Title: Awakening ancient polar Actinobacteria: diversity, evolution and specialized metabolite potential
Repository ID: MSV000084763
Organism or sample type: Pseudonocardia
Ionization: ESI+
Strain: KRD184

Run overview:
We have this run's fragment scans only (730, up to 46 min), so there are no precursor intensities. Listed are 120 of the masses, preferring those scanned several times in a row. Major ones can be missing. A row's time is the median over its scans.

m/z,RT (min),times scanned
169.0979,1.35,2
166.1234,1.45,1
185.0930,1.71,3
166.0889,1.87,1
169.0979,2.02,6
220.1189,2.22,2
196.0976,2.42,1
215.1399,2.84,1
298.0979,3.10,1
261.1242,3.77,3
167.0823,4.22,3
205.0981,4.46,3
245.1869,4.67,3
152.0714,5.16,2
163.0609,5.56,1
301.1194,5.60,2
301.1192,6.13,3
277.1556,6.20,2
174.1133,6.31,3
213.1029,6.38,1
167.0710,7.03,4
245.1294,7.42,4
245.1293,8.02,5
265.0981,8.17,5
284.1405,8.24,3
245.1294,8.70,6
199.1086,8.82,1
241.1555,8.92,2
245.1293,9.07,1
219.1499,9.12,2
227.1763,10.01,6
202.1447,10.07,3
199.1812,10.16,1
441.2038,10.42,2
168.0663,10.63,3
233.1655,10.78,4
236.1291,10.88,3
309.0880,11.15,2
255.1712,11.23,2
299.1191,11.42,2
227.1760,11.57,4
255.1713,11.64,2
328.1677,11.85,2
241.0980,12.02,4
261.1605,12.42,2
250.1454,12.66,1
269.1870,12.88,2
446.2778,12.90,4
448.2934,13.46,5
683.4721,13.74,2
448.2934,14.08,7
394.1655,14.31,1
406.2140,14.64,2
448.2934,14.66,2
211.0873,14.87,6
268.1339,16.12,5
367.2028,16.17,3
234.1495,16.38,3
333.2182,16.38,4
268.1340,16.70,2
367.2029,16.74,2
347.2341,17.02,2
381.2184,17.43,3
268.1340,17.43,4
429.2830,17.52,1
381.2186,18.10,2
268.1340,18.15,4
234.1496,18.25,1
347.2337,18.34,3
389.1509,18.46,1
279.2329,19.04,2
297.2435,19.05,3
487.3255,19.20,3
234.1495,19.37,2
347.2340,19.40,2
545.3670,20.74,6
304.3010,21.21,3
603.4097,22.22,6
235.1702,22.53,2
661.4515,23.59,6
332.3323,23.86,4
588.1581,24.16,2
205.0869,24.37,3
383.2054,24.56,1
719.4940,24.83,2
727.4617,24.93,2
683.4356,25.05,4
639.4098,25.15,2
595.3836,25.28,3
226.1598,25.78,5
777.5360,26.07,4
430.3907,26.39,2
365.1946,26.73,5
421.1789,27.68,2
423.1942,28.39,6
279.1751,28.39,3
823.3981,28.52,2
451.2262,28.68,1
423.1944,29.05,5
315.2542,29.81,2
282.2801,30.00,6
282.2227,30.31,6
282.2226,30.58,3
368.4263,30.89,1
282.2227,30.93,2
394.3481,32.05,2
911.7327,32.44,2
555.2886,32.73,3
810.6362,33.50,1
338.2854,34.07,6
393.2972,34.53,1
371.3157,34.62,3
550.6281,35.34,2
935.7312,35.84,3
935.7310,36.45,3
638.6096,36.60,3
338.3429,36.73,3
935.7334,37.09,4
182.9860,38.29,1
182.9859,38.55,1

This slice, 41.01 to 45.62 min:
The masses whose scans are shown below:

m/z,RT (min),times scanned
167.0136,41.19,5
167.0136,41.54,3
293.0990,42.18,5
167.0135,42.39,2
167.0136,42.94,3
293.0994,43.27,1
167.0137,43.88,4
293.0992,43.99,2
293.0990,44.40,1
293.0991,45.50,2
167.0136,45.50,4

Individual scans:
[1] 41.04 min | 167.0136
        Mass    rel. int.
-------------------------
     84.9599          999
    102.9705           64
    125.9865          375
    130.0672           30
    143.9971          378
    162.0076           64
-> Likely inorganic or metal-containing ion. Confidence 0.80.

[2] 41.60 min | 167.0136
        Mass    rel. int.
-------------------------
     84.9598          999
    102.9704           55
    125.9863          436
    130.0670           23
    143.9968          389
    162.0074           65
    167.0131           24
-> Likely inorganic or metal-containing ion. Confidence 0.80.

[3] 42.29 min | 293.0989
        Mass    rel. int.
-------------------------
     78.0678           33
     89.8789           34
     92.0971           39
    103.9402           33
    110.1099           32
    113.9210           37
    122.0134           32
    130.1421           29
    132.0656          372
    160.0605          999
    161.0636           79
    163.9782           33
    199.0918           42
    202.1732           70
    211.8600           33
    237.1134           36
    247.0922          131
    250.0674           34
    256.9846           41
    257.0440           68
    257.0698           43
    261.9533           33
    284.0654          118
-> Ion formula probably C10H17N2O8+. This spectrum alone may not be enough to confirm it. Confidence 0.72.
Peak formulas, by exact mass: 132.0656: C5H10NO3+; 160.0605: C6H10NO4+; 247.0922: C9H15N2O6+
Chance of each structure for C10H16N2O8 [M+H]+: EDTA, O=C(O)CN(CCN(CC(=O)O)CC(=O)O)CC(=O)O: 0.48; other: 0.52

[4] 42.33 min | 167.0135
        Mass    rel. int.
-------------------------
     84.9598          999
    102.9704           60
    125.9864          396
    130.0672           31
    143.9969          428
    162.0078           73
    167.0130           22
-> Likely inorganic or metal-containing ion. Confidence 0.80.

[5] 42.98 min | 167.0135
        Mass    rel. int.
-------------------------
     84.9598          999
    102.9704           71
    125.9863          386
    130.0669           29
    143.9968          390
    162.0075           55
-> Likely inorganic or metal-containing ion. Confidence 0.80.

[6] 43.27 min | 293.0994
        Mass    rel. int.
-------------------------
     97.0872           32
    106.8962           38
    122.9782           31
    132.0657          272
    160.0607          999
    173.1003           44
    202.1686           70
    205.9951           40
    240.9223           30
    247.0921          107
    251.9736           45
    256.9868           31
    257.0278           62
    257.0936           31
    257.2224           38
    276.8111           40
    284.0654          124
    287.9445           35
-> Ion formula probably C10H17N2O8+. This spectrum alone may not be enough to confirm it. Confidence 0.57.
Peak formulas, by exact mass: 132.0657: C5H10NO3+; 160.0607: C6H10NO4+; 247.0921: C9H15N2O6+
Chance of each structure for C10H16N2O8 [M+H]+: EDTA, O=C(O)CN(CCN(CC(=O)O)CC(=O)O)CC(=O)O: 0.42; other: 0.58

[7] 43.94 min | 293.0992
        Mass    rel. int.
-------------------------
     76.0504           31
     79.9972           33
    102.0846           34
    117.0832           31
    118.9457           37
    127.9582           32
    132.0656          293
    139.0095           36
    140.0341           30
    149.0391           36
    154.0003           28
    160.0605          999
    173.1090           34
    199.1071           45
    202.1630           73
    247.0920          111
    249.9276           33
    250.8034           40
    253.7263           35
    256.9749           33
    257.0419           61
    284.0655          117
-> Ion formula probably C10H17N2O8+. This spectrum alone may not be enough to confirm it. Confidence 0.71.
Peak formulas, by exact mass: 132.0656: C5H10NO3+; 160.0605: C6H10NO4+; 247.0920: C9H15N2O6+
Chance of each structure for C10H16N2O8 [M+H]+: EDTA, O=C(O)CN(CCN(CC(=O)O)CC(=O)O)CC(=O)O: 0.48; other: 0.52

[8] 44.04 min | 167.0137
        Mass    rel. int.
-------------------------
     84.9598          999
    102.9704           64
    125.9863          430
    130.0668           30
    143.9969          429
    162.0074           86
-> Likely inorganic or metal-containing ion. Confidence 0.80.

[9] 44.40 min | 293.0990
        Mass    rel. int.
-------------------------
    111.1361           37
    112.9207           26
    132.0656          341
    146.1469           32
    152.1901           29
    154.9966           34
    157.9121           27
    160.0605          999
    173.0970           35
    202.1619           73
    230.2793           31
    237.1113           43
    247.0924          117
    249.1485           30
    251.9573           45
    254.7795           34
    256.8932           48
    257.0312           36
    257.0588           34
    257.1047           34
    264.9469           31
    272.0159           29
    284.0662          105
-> Ion formula probably C10H17N2O8+. This spectrum alone may not be enough to confirm it. Confidence 0.71.
Peak formulas, by exact mass: 132.0656: C5H10NO3+; 160.0605: C6H10NO4+; 247.0924: C9H15N2O6+
Chance of each structure for C10H16N2O8 [M+H]+: EDTA, O=C(O)CN(CCN(CC(=O)O)CC(=O)O)CC(=O)O: 0.48; other: 0.52

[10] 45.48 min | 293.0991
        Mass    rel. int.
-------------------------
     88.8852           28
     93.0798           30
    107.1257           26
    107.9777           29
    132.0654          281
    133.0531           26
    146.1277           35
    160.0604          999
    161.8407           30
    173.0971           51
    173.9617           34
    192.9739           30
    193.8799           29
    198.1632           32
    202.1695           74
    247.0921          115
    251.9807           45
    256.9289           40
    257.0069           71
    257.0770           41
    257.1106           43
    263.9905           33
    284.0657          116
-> Ion formula probably C10H17N2O8+. This spectrum alone may not be enough to confirm it. Confidence 0.71.
Peak formulas, by exact mass: 132.0654: C5H10NO3+; 160.0604: C6H10NO4+; 247.0921: C9H15N2O6+; 257.0770: C10H13N2O6+
Chance of each structure for C10H16N2O8 [M+H]+: EDTA, O=C(O)CN(CCN(CC(=O)O)CC(=O)O)CC(=O)O: 0.48; other: 0.52

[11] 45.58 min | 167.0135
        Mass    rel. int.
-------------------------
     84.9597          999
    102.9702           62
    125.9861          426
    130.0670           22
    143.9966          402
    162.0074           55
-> Likely inorganic or metal-containing ion. Confidence 0.80.

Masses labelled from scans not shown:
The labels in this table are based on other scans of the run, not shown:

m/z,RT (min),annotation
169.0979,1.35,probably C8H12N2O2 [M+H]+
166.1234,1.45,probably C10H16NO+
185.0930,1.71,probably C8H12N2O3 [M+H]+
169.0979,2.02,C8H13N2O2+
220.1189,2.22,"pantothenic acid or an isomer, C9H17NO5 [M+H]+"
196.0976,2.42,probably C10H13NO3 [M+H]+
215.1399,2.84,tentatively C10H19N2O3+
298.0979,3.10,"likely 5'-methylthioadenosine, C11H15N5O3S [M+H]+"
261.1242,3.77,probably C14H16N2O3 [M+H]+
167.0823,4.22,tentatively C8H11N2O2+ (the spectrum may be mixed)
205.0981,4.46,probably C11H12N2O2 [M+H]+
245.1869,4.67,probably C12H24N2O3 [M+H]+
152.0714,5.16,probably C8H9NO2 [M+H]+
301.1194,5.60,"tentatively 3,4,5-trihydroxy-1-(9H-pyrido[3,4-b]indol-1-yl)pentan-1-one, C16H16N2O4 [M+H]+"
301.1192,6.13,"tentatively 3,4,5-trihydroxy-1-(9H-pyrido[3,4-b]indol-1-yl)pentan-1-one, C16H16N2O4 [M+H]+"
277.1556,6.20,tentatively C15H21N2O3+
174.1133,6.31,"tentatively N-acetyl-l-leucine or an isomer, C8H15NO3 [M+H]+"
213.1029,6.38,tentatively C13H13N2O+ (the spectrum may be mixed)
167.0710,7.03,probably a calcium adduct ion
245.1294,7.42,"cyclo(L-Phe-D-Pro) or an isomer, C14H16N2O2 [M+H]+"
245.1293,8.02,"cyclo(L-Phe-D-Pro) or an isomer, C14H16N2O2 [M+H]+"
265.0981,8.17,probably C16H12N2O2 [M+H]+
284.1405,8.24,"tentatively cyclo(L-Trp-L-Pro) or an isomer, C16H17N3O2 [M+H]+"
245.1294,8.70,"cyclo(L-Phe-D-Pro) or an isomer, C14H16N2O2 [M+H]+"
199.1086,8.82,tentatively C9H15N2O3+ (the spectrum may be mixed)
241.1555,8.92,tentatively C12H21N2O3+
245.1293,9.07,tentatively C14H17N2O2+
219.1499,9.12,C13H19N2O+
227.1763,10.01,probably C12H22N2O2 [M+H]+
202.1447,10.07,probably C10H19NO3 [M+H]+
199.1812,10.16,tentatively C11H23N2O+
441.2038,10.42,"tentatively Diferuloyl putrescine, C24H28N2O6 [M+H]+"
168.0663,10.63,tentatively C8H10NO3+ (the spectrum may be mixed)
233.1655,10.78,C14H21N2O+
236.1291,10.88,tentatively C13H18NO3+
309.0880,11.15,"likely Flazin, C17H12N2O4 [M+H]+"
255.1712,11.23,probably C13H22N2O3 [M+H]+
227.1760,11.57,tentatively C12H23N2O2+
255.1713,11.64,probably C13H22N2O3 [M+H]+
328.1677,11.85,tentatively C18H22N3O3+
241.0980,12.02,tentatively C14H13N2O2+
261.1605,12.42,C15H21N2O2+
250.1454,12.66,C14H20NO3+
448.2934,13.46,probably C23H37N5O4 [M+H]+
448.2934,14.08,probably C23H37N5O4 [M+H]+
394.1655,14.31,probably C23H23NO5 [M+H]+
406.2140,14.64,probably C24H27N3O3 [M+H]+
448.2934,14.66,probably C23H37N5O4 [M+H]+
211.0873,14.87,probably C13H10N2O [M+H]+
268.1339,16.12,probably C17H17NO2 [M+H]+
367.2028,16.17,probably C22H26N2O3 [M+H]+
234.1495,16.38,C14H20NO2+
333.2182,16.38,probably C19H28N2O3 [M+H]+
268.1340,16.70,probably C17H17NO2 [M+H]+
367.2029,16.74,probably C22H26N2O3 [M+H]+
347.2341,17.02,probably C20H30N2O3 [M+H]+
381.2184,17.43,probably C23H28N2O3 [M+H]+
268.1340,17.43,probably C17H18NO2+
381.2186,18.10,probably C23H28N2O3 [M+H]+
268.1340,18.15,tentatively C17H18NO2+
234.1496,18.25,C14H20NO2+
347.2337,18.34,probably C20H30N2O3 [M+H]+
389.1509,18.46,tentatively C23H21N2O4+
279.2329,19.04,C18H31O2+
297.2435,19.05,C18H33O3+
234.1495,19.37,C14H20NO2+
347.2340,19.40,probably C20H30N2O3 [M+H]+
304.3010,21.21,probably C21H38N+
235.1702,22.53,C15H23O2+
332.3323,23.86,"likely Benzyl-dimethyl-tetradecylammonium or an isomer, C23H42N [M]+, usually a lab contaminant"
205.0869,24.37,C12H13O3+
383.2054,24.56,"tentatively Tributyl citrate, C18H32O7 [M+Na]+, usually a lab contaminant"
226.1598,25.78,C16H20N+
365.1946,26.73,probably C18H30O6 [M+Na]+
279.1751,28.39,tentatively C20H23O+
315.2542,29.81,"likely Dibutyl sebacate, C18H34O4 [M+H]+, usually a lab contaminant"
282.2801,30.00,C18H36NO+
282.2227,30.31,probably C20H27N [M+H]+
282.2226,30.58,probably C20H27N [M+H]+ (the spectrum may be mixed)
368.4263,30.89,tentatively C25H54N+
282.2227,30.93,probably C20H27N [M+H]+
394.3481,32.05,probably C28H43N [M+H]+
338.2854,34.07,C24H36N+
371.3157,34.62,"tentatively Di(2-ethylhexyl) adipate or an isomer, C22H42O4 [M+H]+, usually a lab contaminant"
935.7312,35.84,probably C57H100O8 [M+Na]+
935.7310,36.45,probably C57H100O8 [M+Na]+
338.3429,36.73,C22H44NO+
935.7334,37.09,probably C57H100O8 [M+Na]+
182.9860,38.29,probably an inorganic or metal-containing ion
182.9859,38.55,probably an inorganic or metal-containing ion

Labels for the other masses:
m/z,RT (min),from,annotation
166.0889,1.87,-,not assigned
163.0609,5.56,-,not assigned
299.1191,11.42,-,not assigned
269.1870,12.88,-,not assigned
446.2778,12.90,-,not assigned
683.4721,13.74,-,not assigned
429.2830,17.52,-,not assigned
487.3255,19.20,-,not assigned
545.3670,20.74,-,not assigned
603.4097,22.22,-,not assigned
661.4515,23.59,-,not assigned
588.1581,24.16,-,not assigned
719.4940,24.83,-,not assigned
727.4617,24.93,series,"likely an ethoxylated polymer, one of a series with steps of C2H4O"
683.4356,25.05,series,"likely an ethoxylated polymer, one of a series with steps of C2H4O"
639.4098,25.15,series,"likely an ethoxylated polymer, one of a series with steps of C2H4O"
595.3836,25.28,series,"likely an ethoxylated polymer, one of a series with steps of C2H4O"
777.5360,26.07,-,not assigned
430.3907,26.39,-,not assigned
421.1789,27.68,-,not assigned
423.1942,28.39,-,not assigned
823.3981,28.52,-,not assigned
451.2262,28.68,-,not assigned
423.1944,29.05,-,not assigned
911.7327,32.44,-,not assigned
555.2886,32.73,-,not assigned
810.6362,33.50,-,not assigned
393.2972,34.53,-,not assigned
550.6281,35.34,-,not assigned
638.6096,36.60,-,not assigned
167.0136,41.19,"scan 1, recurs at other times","probably an inorganic or metal-containing ion (perhaps background, or a peak's tail)"
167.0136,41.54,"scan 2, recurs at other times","probably an inorganic or metal-containing ion (perhaps background, or a peak's tail)"
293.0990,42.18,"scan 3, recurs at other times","tentatively C10H17N2O8+ (perhaps background, or a peak's tail)"
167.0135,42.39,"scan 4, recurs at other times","probably an inorganic or metal-containing ion (perhaps background, or a peak's tail)"
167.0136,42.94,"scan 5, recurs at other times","probably an inorganic or metal-containing ion (perhaps background, or a peak's tail)"
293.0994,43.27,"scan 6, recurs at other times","tentatively C10H17N2O8+ (perhaps background, or a peak's tail)"
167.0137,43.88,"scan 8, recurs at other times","probably an inorganic or metal-containing ion (perhaps background, or a peak's tail)"
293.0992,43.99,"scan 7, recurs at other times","tentatively C10H17N2O8+ (perhaps background, or a peak's tail)"
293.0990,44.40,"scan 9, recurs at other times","tentatively C10H17N2O8+ (perhaps background, or a peak's tail)"
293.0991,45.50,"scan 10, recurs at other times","tentatively C10H17N2O8+ (perhaps background, or a peak's tail)"
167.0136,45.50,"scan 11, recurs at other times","probably an inorganic or metal-containing ion (perhaps background, or a peak's tail)"